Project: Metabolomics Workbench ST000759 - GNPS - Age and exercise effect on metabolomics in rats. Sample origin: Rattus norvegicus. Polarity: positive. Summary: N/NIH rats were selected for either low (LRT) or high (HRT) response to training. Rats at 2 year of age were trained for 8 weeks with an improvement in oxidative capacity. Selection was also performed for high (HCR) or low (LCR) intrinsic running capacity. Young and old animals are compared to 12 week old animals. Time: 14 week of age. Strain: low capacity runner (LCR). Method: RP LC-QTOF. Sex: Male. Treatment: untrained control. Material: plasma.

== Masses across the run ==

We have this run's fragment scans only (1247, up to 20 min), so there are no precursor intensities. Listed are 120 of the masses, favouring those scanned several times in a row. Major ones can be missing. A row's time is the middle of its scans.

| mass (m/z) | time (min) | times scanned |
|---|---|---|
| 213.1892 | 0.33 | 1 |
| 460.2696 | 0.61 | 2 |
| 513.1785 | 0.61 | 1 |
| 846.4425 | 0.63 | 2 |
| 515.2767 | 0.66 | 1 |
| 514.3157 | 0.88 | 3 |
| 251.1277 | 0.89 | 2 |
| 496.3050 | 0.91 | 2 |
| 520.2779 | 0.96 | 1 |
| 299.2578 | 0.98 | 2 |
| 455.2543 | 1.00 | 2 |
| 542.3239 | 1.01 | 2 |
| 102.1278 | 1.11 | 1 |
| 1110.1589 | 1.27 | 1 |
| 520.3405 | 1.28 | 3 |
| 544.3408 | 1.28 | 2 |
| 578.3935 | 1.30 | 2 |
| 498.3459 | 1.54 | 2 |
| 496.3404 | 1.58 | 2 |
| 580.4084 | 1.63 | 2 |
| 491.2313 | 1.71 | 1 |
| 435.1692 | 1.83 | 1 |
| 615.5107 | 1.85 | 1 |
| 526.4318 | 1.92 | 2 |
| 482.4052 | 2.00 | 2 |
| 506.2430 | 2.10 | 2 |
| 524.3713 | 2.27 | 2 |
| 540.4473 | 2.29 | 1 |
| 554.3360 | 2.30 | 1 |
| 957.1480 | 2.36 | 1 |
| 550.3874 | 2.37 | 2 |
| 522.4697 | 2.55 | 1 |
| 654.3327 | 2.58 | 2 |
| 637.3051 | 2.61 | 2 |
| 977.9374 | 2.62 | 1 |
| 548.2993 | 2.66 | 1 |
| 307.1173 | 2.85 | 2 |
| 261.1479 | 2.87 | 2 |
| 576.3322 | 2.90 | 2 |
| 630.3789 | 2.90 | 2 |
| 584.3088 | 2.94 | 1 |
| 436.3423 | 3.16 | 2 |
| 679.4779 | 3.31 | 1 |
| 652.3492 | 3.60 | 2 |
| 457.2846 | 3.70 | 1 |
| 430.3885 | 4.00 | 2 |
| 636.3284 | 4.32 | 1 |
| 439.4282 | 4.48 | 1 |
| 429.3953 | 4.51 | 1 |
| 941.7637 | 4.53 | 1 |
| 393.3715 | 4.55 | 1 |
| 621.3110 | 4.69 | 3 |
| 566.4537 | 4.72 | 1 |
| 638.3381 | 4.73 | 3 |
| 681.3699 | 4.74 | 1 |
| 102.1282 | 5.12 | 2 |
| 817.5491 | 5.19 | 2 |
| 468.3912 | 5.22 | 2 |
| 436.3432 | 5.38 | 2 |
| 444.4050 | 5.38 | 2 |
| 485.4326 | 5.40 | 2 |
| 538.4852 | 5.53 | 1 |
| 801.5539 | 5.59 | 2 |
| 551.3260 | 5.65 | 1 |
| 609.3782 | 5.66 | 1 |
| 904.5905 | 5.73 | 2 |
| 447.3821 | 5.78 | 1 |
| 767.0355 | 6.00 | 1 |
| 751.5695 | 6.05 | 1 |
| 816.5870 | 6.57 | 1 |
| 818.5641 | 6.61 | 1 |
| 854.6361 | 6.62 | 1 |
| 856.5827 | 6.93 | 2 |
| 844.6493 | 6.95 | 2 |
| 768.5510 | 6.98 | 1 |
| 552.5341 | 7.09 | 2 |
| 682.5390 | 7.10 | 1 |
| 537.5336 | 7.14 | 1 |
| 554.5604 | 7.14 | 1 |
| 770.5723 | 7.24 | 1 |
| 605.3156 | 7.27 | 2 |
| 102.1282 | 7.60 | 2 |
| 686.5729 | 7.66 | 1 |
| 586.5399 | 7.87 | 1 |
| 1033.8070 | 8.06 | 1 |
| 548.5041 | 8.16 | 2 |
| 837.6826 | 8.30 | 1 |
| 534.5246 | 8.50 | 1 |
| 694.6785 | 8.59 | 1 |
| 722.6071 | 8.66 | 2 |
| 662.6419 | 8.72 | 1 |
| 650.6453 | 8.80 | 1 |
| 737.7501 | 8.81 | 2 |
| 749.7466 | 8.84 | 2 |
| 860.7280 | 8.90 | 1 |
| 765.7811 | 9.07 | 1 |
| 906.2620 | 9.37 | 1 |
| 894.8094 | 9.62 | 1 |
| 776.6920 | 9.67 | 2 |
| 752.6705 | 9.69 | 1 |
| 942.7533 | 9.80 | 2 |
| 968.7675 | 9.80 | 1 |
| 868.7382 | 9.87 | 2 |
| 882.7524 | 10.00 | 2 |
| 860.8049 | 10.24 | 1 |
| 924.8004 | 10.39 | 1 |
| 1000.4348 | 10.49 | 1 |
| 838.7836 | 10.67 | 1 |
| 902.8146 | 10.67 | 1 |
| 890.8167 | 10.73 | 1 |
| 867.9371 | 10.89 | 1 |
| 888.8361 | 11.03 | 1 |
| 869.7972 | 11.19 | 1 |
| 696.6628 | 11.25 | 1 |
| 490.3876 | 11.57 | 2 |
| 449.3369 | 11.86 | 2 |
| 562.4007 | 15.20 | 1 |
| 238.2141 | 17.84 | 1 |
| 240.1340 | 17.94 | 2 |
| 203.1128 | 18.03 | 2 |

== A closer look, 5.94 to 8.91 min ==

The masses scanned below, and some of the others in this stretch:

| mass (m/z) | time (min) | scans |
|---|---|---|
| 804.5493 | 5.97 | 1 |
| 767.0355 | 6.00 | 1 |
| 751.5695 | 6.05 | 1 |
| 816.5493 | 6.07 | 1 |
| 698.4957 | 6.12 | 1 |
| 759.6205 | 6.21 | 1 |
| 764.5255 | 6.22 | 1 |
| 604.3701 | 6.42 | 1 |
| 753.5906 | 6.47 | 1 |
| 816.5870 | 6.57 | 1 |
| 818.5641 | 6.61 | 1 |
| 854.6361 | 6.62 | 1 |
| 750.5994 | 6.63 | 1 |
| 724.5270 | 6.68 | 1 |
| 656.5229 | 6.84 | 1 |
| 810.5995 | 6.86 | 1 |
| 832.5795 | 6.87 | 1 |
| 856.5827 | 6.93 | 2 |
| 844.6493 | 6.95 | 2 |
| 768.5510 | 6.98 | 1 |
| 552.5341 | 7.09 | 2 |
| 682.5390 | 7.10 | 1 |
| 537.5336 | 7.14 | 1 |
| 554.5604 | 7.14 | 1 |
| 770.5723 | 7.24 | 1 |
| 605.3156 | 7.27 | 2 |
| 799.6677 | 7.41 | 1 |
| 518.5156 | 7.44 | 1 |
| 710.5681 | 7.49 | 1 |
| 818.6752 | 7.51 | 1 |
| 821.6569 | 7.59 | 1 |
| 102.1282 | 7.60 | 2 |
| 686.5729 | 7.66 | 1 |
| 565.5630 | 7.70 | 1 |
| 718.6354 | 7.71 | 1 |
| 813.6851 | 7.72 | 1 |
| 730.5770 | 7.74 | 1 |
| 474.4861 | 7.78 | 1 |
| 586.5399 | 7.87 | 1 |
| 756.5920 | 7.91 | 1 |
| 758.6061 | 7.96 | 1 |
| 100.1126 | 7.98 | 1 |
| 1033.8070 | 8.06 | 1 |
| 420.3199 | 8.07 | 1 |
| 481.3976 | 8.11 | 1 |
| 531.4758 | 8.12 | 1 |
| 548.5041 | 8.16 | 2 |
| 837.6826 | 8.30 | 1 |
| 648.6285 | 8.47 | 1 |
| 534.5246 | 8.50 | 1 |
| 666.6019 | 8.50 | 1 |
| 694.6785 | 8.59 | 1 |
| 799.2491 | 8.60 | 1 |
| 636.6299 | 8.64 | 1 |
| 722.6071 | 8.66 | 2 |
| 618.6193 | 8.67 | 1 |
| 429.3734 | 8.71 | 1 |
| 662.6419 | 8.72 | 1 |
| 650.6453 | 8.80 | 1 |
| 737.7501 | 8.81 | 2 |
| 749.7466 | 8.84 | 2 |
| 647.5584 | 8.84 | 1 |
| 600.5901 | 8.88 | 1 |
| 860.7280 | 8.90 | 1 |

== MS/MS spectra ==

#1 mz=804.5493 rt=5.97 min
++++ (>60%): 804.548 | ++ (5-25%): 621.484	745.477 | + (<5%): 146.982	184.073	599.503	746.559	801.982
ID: C44H80NNaO8P+; most likely C44H80NO8P as [M+Na]+. No structure assigned. Estimated probability 0.74.
Annotated peaks: 804.548: precursor; 745.477: C41H71NaO8P+ (loss of C3H9N); 146.982: C2H5NaO4P+

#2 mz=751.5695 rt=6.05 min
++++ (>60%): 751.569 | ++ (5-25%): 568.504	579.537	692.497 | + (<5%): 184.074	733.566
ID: Probably SM 36:2;O2, C41H81N2O6P, as [M+Na]+. A better scan would help confirm this. Estimated probability 0.82.
Annotated peaks: 751.569: precursor; 733.566: C41H79N2NaO5P+ (loss of H2O); 692.497: C38H72NNaO6P+ (loss of C3H9N)

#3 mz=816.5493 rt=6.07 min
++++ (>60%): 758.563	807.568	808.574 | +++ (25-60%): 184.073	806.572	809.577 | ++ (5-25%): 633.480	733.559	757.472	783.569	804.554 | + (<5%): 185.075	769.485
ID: Ion formula probably C45H80NNaO8P+. A better scan would help confirm this.

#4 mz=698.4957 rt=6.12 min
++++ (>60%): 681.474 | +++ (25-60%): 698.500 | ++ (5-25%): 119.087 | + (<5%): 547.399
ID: Ion formula probably C42H68NO7+. Estimated probability 0.58.
Annotated peaks: 698.500: precursor; 681.474: C42H65O7+ (loss of NH3); 547.399: C33H55O6+; 119.087: C9H11+
Ranked candidates for C42H64O7 [M+NH4]+: CCCCCCCCCCCCCCCCCC(=O)OCC(O)C1OC(c2ccc(C)c(C)c2)OC2COC(c3ccc(C)c(C)c3)OC21, p=0.14; something else, p=0.86

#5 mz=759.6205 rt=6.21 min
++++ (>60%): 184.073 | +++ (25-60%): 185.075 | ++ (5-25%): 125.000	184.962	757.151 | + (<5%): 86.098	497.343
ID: A weak lead: SM 37:3;O2, C42H81N2O6P, [M+NH4]+. The selected precursor is its M+1 isotope peak. Estimated probability 0.69.

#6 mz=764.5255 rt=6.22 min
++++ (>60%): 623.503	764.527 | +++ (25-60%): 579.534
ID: Ion formula probably C43H75NO8P+. A better scan would help confirm this. Estimated probability 0.80.
Annotated peaks: 764.527: precursor; 623.503: C41H67O4+; 579.534: C37H71O4+

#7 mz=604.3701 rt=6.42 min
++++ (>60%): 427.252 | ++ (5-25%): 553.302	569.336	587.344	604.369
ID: Mass differences fit NH3 to 587.344, H2O + NH3 to 569.336. Formula: undetermined. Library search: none.

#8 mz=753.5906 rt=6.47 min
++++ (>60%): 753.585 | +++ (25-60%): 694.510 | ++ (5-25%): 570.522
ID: Ion formula probably C41H83N2NaO6P+. A better scan would help confirm this.

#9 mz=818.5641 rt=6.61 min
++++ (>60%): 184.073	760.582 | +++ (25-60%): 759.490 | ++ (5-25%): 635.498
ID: Ion formula probably C47H81NO8P+.
Annotated peaks: 184.073: C5H15NO4P+

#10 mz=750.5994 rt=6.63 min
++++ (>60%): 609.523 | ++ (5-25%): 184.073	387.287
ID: Tentative formulas, best first: C41H85NO8P+ 0.76; C48H80NO5+ 0.10. Top candidate: [M+H]+ of C41H84NO8P. Under C41H85NO8P+: assigned ions: 609.523 C34H74O6P+, 387.287 C25H39O3+, 184.073 C5H15NO4P+. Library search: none.

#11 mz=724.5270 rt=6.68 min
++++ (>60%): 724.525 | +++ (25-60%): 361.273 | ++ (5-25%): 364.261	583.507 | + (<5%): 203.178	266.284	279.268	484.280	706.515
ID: A weak lead: PE O-36:5, C41H74NO7P, [M+H]+. Estimated probability 0.59.
Annotated peaks: 724.525: precursor; 706.515: C41H73NO6P+ (loss of H2O); 583.507: C39H67O3+; 484.280: C25H43NO6P+; 364.261: C18H39NO4P+; 361.273: C23H37O3+; 279.268: C19H35O+; 266.284: C18H36N+; 203.178: C15H23+

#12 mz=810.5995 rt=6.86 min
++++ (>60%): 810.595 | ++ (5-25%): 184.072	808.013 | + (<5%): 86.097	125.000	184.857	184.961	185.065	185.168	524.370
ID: Level 3: PC 38:4 | C46H84NO8P | [M+H]+.
Annotated peaks: 810.595: precursor; 524.370: C26H55NO7P+; 125.000: C2H6O4P+; 86.097: C5H12N+

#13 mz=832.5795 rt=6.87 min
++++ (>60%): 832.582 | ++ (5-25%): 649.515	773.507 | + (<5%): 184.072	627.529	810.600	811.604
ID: Comes out with scan 12, and the two masses fit one molecule, C46H84NO8P, as [M+H]+ there and [M+Na]+ here. So this ion is probably C46H84NNaO8P+.
Annotated peaks: 832.582: precursor; 773.507: C43H75NaO8P+ (loss of C3H9N)

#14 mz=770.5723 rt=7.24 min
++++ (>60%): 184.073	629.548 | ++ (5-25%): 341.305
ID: The ion is C43H81NO8P+. Estimated probability 1.00. Likely class: Glycerophospholipids.
Annotated peaks: 629.548: C41H73O4+; 341.305: C21H41O3+; 184.073: C5H15NO4P+

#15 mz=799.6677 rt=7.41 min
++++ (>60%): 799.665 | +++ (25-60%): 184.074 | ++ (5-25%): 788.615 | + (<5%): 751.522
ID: Level 3: SM 41:2;O2 | C46H91N2O6P | [M+H]+.
Annotated peaks: 799.665: precursor; 184.074: C5H15NO4P+

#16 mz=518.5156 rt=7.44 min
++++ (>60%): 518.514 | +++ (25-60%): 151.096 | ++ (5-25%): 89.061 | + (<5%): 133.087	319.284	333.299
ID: C31H68NO4+; most likely C31H64O4 as [M+NH4]+. No structure assigned. Estimated probability 0.72.
Annotated peaks: 518.514: precursor; 333.299: C19H41O4+; 319.284: C18H39O4+; 151.096: C6H15O4+
Ranked candidates for C31H64O4 [M+NH4]+: 2-[2-(2-pentacosoxyethoxy)ethoxy]ethanol, CCCCCCCCCCCCCCCCCCCCCCCCCOCCOCCOCCO, p=0.39; 1-[2-[2-(2-dodecoxyethoxy)ethoxy]ethoxy]tridecane, CCCCCCCCCCCCCOCCOCCOCCOCCCCCCCCCCCC, p=0.19; something else, p=0.42

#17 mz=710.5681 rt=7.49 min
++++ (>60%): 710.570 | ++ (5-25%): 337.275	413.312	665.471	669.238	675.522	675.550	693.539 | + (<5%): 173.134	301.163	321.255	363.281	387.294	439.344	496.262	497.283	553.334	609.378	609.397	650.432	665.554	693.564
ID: Ion formula probably C45H76NO5+.

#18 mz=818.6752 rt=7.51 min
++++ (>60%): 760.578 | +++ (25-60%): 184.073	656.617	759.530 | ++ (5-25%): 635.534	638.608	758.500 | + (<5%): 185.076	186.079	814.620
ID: The ion is C46H92NO10+.

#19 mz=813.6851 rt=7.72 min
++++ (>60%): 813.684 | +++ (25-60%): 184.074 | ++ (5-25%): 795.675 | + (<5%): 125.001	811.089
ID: SM 42:2;O2, C47H93N2O6P, [M+H]+; sphingomyelin by its class-specific fragments.
Annotated peaks: 813.684: precursor; 795.675: C47H92N2O5P+ (loss of H2O); 184.074: C5H15NO4P+; 125.001: C2H6O4P+

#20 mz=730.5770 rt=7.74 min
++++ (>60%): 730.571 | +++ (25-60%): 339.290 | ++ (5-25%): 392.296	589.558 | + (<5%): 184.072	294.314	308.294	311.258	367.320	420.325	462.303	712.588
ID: The ion is C41H81NO7P+. Estimated probability 1.00.
Annotated peaks: 730.571: precursor; 589.558: C39H73O3+; 420.325: C22H47NO4P+; 392.296: C27H38NO+; 367.320: C23H43O3+; 339.290: C21H39O3+; 311.258: C19H35O3+; 308.294: C20H38NO+; 294.314: C20H40N+; 184.072: C5H15NO4P+

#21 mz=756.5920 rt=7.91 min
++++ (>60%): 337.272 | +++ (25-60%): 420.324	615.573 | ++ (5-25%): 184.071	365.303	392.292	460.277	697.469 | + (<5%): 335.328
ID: The ion is C43H83NO7P+. Estimated probability 1.00.
Annotated peaks: 615.573: C41H75O3+; 420.324: C22H47NO4P+; 392.292: C20H43NO4P+; 365.303: C23H41O3+; 337.272: C21H37O3+

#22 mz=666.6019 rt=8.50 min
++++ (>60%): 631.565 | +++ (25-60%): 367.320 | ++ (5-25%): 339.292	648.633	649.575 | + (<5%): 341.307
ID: The ion is C41H80NO5+. Estimated probability 1.00.
Annotated peaks: 649.575: C41H77O5+ (loss of NH3); 631.565: C41H75O4+ (loss of H2O + NH3); 367.320: C23H43O3+

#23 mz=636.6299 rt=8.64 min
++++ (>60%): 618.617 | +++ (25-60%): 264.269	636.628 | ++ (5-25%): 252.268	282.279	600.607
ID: Fragments are those of a ceramide. Mass fits Cer 18:1;O2/23:0, C41H81NO3, as [M+H]+.
Annotated peaks: 636.628: precursor; 618.617: C41H80NO2+ (loss of H2O); 600.607: C41H78NO+ (loss of 2 H2O); 282.279: C18H36NO+; 264.269: C18H34N+; 252.268: C17H34N+

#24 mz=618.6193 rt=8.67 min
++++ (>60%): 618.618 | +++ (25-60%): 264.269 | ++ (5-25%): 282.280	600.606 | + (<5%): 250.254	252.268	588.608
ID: Appears at about the same time as scan 23, and the two masses fit one molecule, C41H81NO3, as [M+H]+ there and [M+H-H2O]+ here. So this ion is probably C41H80NO2+.
Annotated peaks: 618.618: precursor; 600.606: C41H78NO+ (loss of H2O); 588.608: C40H78NO+ (loss of CH2O); 282.280: C18H36NO+; 264.269: C18H34N+; 252.268: C17H34N+; 250.254: C17H32N+

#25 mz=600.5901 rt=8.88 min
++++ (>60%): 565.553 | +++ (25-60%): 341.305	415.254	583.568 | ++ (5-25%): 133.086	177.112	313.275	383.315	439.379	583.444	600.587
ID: C37H78NO4+; most likely C37H74O4 as [M+NH4]+. No structure assigned. Estimated probability 0.96. Likely class: Glycerolipids.
Annotated peaks: 600.587: precursor; 583.568: C37H75O4+ (loss of NH3); 565.553: C37H73O3+ (loss of H2O + NH3); 313.275: C19H37O3+

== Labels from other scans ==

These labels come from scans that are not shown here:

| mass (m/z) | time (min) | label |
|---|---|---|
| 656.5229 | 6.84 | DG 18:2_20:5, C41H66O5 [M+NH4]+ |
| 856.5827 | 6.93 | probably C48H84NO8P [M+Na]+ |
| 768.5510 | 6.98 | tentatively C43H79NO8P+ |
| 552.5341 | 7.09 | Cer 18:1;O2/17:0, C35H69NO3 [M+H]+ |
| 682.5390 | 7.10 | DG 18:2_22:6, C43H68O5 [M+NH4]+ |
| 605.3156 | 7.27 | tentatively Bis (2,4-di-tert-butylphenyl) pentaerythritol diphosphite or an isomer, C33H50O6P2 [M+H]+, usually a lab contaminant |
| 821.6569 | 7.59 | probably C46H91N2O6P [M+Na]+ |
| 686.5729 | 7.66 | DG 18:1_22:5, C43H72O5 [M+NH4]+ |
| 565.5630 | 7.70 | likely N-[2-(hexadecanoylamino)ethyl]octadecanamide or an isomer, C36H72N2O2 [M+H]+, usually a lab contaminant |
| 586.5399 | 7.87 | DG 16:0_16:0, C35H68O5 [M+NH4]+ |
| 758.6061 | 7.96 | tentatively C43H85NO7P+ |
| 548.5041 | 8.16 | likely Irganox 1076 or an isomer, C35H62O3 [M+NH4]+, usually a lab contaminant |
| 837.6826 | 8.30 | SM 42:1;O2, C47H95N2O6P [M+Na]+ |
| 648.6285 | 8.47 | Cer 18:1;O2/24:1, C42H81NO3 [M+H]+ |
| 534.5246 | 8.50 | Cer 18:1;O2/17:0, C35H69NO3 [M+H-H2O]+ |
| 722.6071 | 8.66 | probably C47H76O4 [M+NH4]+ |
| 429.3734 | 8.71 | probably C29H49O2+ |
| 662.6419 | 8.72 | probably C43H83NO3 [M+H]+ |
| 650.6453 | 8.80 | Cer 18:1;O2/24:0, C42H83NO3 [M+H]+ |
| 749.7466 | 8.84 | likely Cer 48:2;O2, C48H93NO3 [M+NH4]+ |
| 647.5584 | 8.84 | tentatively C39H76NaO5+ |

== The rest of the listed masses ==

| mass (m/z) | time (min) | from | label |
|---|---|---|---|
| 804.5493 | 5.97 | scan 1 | probably C44H80NO8P [M+Na]+ |
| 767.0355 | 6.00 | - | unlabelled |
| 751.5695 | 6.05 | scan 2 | likely SM 36:2;O2, C41H81N2O6P [M+Na]+ |
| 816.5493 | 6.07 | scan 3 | tentatively C45H80NNaO8P+ |
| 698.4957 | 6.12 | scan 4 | tentatively C42H68NO7+ |
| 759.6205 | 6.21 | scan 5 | perhaps an isotope peak of C42H85N3O6P+ |
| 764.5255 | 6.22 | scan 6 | tentatively C43H75NO8P+ |
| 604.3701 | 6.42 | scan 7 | unlabelled |
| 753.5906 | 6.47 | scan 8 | tentatively C41H83N2NaO6P+ |
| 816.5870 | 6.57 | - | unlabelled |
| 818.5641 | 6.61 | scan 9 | tentatively C47H81NO8P+ |
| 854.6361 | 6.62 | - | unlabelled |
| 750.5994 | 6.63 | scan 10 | unlabelled |
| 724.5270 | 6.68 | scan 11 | tentatively PE O-36:5, C41H74NO7P [M+H]+ |
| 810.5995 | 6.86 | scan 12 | PC 38:4, C46H84NO8P [M+H]+ |
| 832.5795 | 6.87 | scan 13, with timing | probably [M+Na]+ of the molecule that gives 810.5995 (PC 38:4) |
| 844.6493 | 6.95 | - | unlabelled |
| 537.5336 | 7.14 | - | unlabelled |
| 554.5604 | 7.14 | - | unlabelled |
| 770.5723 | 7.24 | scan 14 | C43H81NO8P+ |
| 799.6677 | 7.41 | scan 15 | SM 41:2;O2, C46H91N2O6P [M+H]+ |
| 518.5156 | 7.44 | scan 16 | probably C31H64O4 [M+NH4]+ |
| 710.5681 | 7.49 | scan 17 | tentatively C45H76NO5+ |
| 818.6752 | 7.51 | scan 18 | probably C46H92NO10+ |
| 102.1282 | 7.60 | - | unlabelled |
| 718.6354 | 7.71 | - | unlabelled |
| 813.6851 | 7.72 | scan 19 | SM 42:2;O2, C47H93N2O6P [M+H]+ |
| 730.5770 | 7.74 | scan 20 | C41H81NO7P+ |
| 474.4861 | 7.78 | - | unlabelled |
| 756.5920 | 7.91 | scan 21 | C43H83NO7P+ |
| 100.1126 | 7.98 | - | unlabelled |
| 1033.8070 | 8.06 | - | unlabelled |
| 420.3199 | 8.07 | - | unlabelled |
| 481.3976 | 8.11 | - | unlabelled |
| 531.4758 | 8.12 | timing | probably [M+H]+ of the molecule that gives 548.5041 (likely Irganox 1076 or an isomer), usually a lab contaminant |
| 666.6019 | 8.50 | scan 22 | C41H80NO5+ |
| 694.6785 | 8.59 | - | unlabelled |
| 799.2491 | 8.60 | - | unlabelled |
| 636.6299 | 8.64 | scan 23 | Cer 18:1;O2/23:0, C41H81NO3 [M+H]+ |
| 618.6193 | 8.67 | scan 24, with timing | probably [M+H-H2O]+ of the molecule that gives 636.6299 (Cer 18:1;O2/23:0) |
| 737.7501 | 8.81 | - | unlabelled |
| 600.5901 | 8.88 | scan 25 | probably C37H74O4 [M+NH4]+ |
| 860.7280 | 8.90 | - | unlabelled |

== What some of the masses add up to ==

- At 6.86 min, 2 masses probably come from one molecule, PC 38:4 (C46H84NO8P): 810.5995 [M+H]+ and 832.5795 [M+Na]+.
- At 8.16 min, 2 masses probably come from one molecule, likely Irganox 1076 or an isomer (C35H62O3), usually a lab contaminant: 548.5041 [M+NH4]+ and 531.4758 [M+H]+.
- At 8.64 min, 2 masses probably come from one molecule, Cer 18:1;O2/23:0 (C41H81NO3): 636.6299 [M+H]+ and 618.6193 [M+H-H2O]+.